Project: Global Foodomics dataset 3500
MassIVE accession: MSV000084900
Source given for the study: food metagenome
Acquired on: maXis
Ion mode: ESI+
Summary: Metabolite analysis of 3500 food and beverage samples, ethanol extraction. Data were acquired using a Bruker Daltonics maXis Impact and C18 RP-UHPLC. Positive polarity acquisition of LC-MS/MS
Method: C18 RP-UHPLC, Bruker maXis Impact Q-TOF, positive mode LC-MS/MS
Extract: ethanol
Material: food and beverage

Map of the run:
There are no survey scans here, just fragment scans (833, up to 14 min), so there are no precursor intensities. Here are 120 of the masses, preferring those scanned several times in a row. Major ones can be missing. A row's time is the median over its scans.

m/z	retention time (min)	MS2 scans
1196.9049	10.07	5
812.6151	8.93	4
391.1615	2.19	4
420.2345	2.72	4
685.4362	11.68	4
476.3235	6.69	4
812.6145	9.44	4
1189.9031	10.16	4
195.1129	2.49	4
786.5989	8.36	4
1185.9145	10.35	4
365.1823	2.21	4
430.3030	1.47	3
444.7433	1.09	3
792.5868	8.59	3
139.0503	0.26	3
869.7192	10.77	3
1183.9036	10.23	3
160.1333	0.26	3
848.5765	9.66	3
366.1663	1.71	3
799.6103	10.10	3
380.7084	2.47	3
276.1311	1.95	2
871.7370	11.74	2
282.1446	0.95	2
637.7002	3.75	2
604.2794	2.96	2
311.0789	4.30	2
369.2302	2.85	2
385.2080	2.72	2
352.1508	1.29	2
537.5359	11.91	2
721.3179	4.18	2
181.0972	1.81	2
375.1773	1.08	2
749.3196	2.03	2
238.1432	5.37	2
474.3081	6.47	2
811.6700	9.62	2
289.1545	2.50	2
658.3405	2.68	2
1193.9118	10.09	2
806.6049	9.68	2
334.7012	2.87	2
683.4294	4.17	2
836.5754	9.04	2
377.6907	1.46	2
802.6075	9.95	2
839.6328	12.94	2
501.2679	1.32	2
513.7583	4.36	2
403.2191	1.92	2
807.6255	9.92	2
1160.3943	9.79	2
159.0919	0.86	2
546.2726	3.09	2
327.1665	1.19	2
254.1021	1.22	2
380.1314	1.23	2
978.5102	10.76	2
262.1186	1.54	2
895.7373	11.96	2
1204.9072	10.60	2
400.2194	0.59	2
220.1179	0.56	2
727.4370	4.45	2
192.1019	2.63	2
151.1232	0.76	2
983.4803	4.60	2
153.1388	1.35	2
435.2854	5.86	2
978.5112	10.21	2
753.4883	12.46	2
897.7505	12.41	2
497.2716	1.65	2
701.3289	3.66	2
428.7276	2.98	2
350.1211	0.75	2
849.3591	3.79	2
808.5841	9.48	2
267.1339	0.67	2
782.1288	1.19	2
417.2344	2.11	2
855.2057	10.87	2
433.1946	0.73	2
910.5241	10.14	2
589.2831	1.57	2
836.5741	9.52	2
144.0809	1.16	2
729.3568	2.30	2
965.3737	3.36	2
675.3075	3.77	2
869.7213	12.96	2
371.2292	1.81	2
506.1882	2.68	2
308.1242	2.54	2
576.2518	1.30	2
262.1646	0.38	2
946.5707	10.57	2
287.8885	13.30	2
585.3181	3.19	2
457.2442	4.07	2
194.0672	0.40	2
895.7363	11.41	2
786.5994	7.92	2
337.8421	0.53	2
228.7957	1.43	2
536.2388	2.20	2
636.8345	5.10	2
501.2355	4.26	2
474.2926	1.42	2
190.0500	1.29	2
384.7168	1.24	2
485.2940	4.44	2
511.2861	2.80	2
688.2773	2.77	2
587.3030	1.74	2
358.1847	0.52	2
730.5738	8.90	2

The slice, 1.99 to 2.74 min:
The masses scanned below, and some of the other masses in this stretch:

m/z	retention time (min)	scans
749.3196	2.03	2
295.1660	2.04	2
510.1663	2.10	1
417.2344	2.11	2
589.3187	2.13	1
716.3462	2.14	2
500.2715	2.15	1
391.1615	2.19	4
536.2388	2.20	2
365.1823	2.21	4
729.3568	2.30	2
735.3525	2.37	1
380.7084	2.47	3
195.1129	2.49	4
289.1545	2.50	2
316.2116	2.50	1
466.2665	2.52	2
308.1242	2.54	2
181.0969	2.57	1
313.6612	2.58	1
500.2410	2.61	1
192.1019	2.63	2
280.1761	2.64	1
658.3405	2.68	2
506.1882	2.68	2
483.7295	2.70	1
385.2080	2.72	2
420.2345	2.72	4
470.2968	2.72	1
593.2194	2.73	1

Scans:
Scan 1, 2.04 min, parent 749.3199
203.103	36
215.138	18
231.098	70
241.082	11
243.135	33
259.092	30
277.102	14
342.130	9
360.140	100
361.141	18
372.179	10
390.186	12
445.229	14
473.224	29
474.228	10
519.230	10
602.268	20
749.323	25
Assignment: Ion C40H42FN8O6+; neutral C40H41FN8O6, RDBE 24; structure open.
Peak assignments: 203.103: C8H15N2O4+ | 231.098: C9H15N2O5+ | 243.135: C11H19N2O4+ | 342.130: C23H17FNO+ | 749.323: precursor

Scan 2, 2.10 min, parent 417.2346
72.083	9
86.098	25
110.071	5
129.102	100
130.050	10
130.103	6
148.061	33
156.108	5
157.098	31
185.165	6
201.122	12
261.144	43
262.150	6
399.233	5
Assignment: Ion C18H33N4O7+, likely [M+H]+ of C18H32N4O7; structure open. Likely class: Polypeptides.
Peak assignments: 86.098: C5H12N+ | 110.071: C5H8N3+ | 130.050: C5H8NO3+ | 148.061: C5H10NO4+ | 157.098: C7H13N2O2+ | 185.165: C10H21N2O+
Possible structures for C18H32N4O7 [M+H]+ (probability): CC(C)CC(NC(=O)C(NC(=O)CN)C(C)C)C(=O)NC(CCC(=O)O)C(=O)O (in silico): 0.08 | CCC(C)C(NC(=O)C(NC(=O)CN)C(C)C)C(=O)NC(CCC(=O)O)C(=O)O (in silico): 0.04 | none of these: 0.88

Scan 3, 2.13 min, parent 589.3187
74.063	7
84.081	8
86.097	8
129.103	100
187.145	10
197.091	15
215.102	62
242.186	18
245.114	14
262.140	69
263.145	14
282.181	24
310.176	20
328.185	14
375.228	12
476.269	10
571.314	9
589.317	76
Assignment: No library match. Formula: undetermined. By mass alone: 86.097 C5H12N+, 84.081 C5H10N+.

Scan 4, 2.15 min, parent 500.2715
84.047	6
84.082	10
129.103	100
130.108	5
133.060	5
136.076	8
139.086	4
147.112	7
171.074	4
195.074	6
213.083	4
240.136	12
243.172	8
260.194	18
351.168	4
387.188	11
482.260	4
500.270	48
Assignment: Ion formula probably C22H38N5O8+.
Peak assignments: 84.082: C5H10N+ | 136.076: C8H10NO+ | 213.083: C4H13N4O6+ | 240.136: C11H18N3O3+ | 243.172: C12H23N2O3+ | 387.188: C16H27N4O7+ | 500.270: precursor

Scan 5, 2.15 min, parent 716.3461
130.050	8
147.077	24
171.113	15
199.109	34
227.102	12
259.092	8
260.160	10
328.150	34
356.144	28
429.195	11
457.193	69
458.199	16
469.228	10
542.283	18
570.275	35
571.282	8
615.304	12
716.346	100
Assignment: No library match. Formula: undetermined. By mass alone: 171.113 C8H15N2O2+, 147.077 C5H11N2O3+, 130.050 C5H8NO3+.

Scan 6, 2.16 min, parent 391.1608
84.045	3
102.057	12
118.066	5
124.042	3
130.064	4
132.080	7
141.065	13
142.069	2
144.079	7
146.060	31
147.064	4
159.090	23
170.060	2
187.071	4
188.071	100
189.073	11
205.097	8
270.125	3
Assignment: Ion C18H23N4O6+, likely [M+H]+ of C18H22N4O6; structure open. Likely class: Carboxylic acids and derivatives.
Peak assignments: 141.065: C6H9N2O2+ | 146.060: C9H8NO+ | 188.071: C11H10NO2+ | 205.097: C11H13N2O2+

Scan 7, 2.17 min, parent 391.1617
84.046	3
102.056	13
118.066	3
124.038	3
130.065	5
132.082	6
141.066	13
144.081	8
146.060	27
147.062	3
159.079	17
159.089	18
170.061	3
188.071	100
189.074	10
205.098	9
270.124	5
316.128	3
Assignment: Ion C18H23N4O6+, likely [M+H]+ of C18H22N4O6; structure open. Likely class: Carboxylic acids and derivatives.
Peak assignments: 130.065: C9H8N+ | 132.082: C9H10N+ | 141.066: C6H9N2O2+ | 144.081: C10H10N+ | 146.060: C9H8NO+ | 159.079: C9H9N3+• | 159.089: C5H11N4O2+ | 188.071: C11H10NO2+ | 205.098: C11H13N2O2+ | 270.124: C15H16N3O2+

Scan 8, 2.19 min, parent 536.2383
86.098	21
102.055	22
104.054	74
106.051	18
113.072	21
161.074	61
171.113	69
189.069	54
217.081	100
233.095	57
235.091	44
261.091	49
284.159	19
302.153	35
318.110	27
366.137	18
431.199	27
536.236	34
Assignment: Ion C21H38N5O9S+, likely [M+H]+ of C21H37N5O9S; structure open. Likely class: Polypeptides.
Peak assignments: 102.055: C4H8NO2+ | 106.051: C3H8NO3+ | 113.072: C5H9N2O+ | 161.074: C6H13N2OS+ | 171.113: C8H15N2O2+ | 189.069: C7H13N2O2S+ | 235.091: C12H15N2OS+ | 302.153: C13H24N3O3S+ | 366.137: C18H24NO5S+ | 536.236: precursor

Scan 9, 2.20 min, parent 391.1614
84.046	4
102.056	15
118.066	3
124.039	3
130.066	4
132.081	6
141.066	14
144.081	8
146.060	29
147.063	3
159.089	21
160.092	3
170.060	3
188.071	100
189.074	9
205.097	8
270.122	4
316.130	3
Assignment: Ion C18H23N4O6+, likely [M+H]+ of C18H22N4O6; structure open. Likely class: Carboxylic acids and derivatives.
Peak assignments: 102.056: C4H8NO2+ | 130.066: C9H8N+ | 132.081: C9H10N+ | 141.066: C6H9N2O2+ | 144.081: C10H10N+ | 146.060: C9H8NO+ | 188.071: C11H10NO2+ | 205.097: C11H13N2O2+

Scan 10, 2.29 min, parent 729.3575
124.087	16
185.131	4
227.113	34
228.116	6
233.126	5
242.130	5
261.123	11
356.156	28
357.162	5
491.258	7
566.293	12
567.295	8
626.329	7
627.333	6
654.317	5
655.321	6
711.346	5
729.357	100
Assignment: Ion C34H49N8O10+, likely [M+H]+ of C34H48N8O10; structure open. Likely class: Polypeptides.
Peak assignments: 124.087: C6H10N3+ | 227.113: C8H19O7+ | 242.130: C14H16N3O+ | 261.123: C14H17N2O3+ | 491.258: C18H35N8O8+ | 566.293: C25H40N7O8+ | 654.317: C33H44N5O9+ (CH5N3O lost) | 655.321: C31H43N8O8+ (C3H6O2 lost) | 711.346: C34H47N8O9+ (H2O lost) | 729.357: precursor

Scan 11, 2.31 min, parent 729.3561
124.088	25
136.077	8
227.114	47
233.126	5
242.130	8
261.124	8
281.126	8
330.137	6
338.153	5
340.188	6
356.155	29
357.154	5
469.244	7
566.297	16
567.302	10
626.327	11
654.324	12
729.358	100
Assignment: Ion C34H49N8O10+, likely [M+H]+ of C34H48N8O10; structure open. Likely class: Polypeptides.
Peak assignments: 124.088: C6H10N3+ | 227.114: C9H15N4O3+ | 242.130: C14H16N3O+ | 261.124: C14H17N2O3+ | 356.155: C13H26NO10+ | 357.154: C13H21N6O6+ | 626.327: C28H46N6O10+• | 654.324: C32H44N7O8+ (C2H5NO2 lost) | 729.358: precursor

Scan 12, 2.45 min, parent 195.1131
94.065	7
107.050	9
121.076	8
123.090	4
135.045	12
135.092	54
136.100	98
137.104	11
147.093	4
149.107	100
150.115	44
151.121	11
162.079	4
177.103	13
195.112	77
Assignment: Ion C10H15N2O2+, likely [M+H]+ of C10H14N2O2; structure open.
Peak assignments: 94.065: C6H8N+ | 107.050: C7H7O+ (C3H8N2O lost) | 121.076: C7H9N2+ (C3H6O2 lost) | 135.045: C8H7O2+ (C2H8N2 lost) | 135.092: C8H11N2+ (C2H4O2 lost) | 136.100: C8H12N2+• | 147.093: C9H11N2+ (CH4O2 lost) | 149.107: C9H13N2+ (CH2O2 lost) | 150.115: C9H14N2+• | 177.103: C10H13N2O+ (H2O lost) | 195.112: precursor

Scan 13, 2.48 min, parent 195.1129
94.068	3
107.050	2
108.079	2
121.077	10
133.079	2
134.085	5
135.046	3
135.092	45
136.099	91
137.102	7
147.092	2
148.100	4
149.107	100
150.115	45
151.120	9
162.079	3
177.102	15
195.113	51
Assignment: Ion C10H15N2O2+, likely [M+H]+ of C10H14N2O2; structure open. Likely class: Diazines.
Peak assignments: 121.077: C7H9N2+ (C3H6O2 lost) | 135.092: C8H11N2+ (C2H4O2 lost) | 136.099: C8H12N2+• | 149.107: C9H13N2+ (CH2O2 lost) | 150.115: C9H14N2+• | 177.102: C10H13N2O+ (H2O lost) | 195.113: precursor

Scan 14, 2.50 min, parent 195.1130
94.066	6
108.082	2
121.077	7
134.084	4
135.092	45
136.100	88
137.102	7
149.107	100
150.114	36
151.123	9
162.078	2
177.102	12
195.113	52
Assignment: Ion C10H15N2O2+, likely [M+H]+ of C10H14N2O2; structure open. Likely class: Diazines.
Peak assignments: 94.066: C6H8N+ | 121.077: C7H9N2+ (C3H6O2 lost) | 135.092: C8H11N2+ (C2H4O2 lost) | 136.100: C8H12N2+• | 149.107: C9H13N2+ (CH2O2 lost) | 151.123: C9H15N2+ (CO2 lost) | 177.102: C10H13N2O+ (H2O lost) | 195.113: precursor

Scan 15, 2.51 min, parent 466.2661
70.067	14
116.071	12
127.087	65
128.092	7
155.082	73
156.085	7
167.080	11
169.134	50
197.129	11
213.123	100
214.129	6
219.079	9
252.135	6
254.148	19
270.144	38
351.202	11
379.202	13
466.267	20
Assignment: Ion C22H36N5O6+, likely [M+H]+ of C22H35N5O6; structure open. Likely class: Polypeptides.
Peak assignments: 116.071: C5H10NO2+ | 127.087: C6H11N2O+ | 155.082: C7H11N2O2+ | 169.134: C9H17N2O+ | 197.129: C10H17N2O2+ | 213.123: C10H17N2O3+ | 252.135: C12H18N3O3+ | 351.202: C17H27N4O4+ | 379.202: C21H25N5O2+• | 466.267: precursor
Possible structures for C22H35N5O6 [M+H]+ (probability): CC(C)C(NC(=O)C1CCCN1)C(=O)NCC(=O)N1CCCC1C(=O)N1CCCC1C(=O)O (in silico): 0.17 | CC(C)C(N)C(=O)N1CCCC1C(=O)NCC(=O)N1CCCC1C(=O)N1CCCC1C(=O)O (in silico): 0.05 | none of these: 0.78

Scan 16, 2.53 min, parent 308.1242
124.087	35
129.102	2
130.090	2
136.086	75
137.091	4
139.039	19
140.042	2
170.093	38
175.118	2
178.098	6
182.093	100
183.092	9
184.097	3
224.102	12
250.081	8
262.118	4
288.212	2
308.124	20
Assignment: Ion C14H18N3O5+, likely [M+H]+ of C14H17N3O5; structure open.
Peak assignments: 124.087: C6H10N3+ | 136.086: C7H10N3+ | 139.039: C7H7O3+ | 170.093: C7H12N3O2+ | 178.098: C9H12N3O+ | 182.093: C8H12N3O2+ | 183.092: C12H11N2+ | 308.124: precursor

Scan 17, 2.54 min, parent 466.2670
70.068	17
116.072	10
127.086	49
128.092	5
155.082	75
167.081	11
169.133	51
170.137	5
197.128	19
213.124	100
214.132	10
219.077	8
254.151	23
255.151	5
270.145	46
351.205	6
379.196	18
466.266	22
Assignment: Ion C22H36N5O6+, likely [M+H]+ of C22H35N5O6; structure open. Likely class: Polypeptides.
Peak assignments: 116.072: C5H10NO2+ | 155.082: C7H11N2O2+ | 167.081: C8H11N2O2+ | 197.128: C8H15N5O+• | 213.124: C10H17N2O3+ | 219.077: C11H11N2O3+ | 254.151: C12H20N3O3+ | 270.145: C12H20N3O4+ | 466.266: precursor
Possible structures for C22H35N5O6 [M+H]+ (probability): CC(C)C(NC(=O)C1CCCN1)C(=O)NCC(=O)N1CCCC1C(=O)N1CCCC1C(=O)O (in silico): 0.17 | CC(C)C(N)C(=O)N1CCCC1C(=O)NCC(=O)N1CCCC1C(=O)N1CCCC1C(=O)O (in silico): 0.05 | none of these: 0.78

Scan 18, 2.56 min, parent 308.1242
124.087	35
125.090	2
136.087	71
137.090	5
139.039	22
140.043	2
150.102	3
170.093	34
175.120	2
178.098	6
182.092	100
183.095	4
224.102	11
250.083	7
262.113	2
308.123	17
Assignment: Ion C14H18N3O5+, likely [M+H]+ of C14H17N3O5; structure open.
Peak assignments: 124.087: C6H10N3+ | 136.087: C7H10N3+ | 139.039: C7H7O3+ | 170.093: C7H12N3O2+ | 178.098: C9H12N3O+ | 182.092: C8H12N3O2+ | 250.083: C11H12N3O4+ (C3H6O lost) | 308.123: precursor

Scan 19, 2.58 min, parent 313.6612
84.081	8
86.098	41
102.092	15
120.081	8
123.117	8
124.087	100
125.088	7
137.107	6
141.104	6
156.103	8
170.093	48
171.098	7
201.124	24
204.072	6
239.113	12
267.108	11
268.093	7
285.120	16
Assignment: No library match. Formula: undetermined. By mass alone: 84.081 C5H10N+.

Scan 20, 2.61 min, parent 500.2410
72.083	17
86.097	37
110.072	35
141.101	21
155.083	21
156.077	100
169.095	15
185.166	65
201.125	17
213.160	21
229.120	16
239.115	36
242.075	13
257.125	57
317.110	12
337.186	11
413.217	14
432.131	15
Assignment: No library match. Formula: undetermined. By mass alone: 156.077 C6H10N3O2+, 110.072 C5H8N3+, 86.097 C5H12N+.

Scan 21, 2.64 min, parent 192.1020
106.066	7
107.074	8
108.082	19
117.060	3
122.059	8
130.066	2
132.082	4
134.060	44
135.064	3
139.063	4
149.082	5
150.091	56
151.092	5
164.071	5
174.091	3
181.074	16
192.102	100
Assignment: Composition C11H14NO2+; not identified further. Likely class: Pyridines and derivatives.
Peak assignments: 106.066: C7H8N+ (C4H6O2 lost) | 108.082: C7H10N+ (C4H4O2 lost) | 130.066: C9H8N+ (C2H6O2 lost) | 132.082: C9H10N+ (C2H4O2 lost) | 134.060: C8H8NO+ (C3H6O lost) | 150.091: C9H12NO+ (C2H2O lost) | 164.071: C9H10NO2+ (C2H4 lost) | 174.091: C11H12NO+ (H2O lost) | 192.102: precursor

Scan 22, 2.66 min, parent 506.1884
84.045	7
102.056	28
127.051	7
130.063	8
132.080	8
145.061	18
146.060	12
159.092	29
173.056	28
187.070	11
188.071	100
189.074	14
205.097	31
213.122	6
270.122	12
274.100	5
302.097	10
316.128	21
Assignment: Ion C22H28N5O9+, likely [M+H]+ of C22H27N5O9; structure open. Likely class: Polypeptides.
Peak assignments: 84.045: C4H6NO+ | 102.056: C4H8NO2+ | 127.051: C5H7N2O2+ | 132.080: C9H10N+ | 145.061: C5H9N2O3+ | 146.060: C9H8NO+ | 159.092: C10H11N2+ | 173.056: C6H9N2O4+ | 187.070: C5H9N5O3+• | 188.071: C11H10NO2+ | 205.097: C9H11N5O+• | 270.122: C12H18N2O5+• | 274.100: C5H16N5O8+ | 316.128: C13H20N2O7+•
Possible structures for C22H27N5O9 [M+H]+ (probability): NC(CC(=O)O)C(=O)NCC(=O)NC(CCC(=O)O)C(=O)NC(Cc1c[nH]c2ccccc12)C(=O)O (in silico): 0.21 | none of these: 0.79

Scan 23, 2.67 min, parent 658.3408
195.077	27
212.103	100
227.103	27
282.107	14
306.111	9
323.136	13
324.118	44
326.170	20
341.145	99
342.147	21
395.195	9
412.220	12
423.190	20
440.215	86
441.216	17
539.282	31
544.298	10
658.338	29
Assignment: Ion C28H48N7O11+, likely [M+H]+ of C28H47N7O11; structure open. Likely class: Carboxylic acids and derivatives.
Peak assignments: 195.077: C9H11N2O3+ | 212.103: C9H14N3O3+ | 227.103: C10H15N2O4+ | 306.111: C15H12N7O+ | 423.190: C21H29NO8+• | 539.282: C24H39N6O8+ | 544.298: C24H42N5O9+ | 658.338: precursor
Possible structures for C28H47N7O11 [M+H]+ (probability): CC(C)C(NC(=O)C(CCC(=O)O)NC(=O)C1CCCN1C(=O)C(N)CC(N)=O)C(=O)NC(C(=O)NC(C(=O)O)C(C)O)C(C)C (in silico): 0.19 | none of these: 0.81

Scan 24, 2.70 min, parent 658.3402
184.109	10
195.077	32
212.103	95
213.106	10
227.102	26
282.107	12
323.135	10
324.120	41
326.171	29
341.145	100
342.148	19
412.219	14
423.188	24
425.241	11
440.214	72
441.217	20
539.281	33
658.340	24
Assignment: Ion C28H48N7O11+, likely [M+H]+ of C28H47N7O11; structure open. Likely class: Carboxylic acids and derivatives.
Peak assignments: 184.109: C8H14N3O2+ | 195.077: C9H11N2O3+ | 212.103: C9H14N3O3+ | 227.102: C8H13N5O3+• | 324.120: C14H18N3O6+ | 326.171: C15H24N3O5+ | 341.145: C13H25O10+ | 539.281: C21H41N5O11+• | 658.340: precursor
Possible structures for C28H47N7O11 [M+H]+ (probability): CC(C)C(NC(=O)C(CCC(=O)O)NC(=O)C1CCCN1C(=O)C(N)CC(N)=O)C(=O)NC(C(=O)NC(C(=O)O)C(C)O)C(C)C (in silico): 0.19 | none of these: 0.81

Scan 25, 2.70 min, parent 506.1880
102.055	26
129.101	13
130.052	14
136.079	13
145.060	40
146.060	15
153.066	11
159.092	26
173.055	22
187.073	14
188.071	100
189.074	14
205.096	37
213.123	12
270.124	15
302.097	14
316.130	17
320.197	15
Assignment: Ion C22H28N5O9+, likely [M+H]+ of C22H27N5O9; structure open.
Peak assignments: 102.055: C4H8NO2+ | 146.060: C9H8NO+ | 153.066: C7H9N2O2+ | 159.092: C10H11N2+ | 173.055: C6H9N2O4+ | 188.071: C11H10NO2+ | 213.123: C8H15N5O2+• | 270.124: C15H16N3O2+ | 316.130: C16H18N3O4+
Possible structures for C22H27N5O9 [M+H]+ (probability): NC(CC(=O)O)C(=O)NCC(=O)NC(CCC(=O)O)C(=O)NC(Cc1c[nH]c2ccccc12)C(=O)O (in silico): 0.21 | none of these: 0.79

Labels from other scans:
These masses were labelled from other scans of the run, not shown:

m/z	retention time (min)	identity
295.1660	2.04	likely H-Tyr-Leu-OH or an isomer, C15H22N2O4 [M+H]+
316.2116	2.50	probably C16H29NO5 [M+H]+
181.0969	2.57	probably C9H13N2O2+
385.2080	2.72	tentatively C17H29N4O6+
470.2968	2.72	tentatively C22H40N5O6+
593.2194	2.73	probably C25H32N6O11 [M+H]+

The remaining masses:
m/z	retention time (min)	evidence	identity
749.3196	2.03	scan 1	C40H42FN8O6+
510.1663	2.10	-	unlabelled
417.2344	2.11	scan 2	probably C18H32N4O7 [M+H]+
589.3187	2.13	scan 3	unlabelled
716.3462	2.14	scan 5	unlabelled
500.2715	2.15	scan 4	tentatively C22H38N5O8+
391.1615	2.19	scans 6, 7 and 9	probably C18H22N4O6 [M+H]+
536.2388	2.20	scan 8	probably C21H37N5O9S [M+H]+
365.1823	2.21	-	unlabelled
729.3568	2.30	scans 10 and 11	probably C34H48N8O10 [M+H]+
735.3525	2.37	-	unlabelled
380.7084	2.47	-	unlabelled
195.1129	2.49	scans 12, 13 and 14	probably C10H14N2O2 [M+H]+
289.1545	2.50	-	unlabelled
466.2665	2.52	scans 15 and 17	probably C22H35N5O6 [M+H]+
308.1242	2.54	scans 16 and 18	probably C14H17N3O5 [M+H]+
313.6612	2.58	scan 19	unlabelled
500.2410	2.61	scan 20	unlabelled
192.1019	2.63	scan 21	C11H14NO2+
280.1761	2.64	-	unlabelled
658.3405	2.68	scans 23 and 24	probably C28H47N7O11 [M+H]+
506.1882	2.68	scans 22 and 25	probably C22H27N5O9 [M+H]+
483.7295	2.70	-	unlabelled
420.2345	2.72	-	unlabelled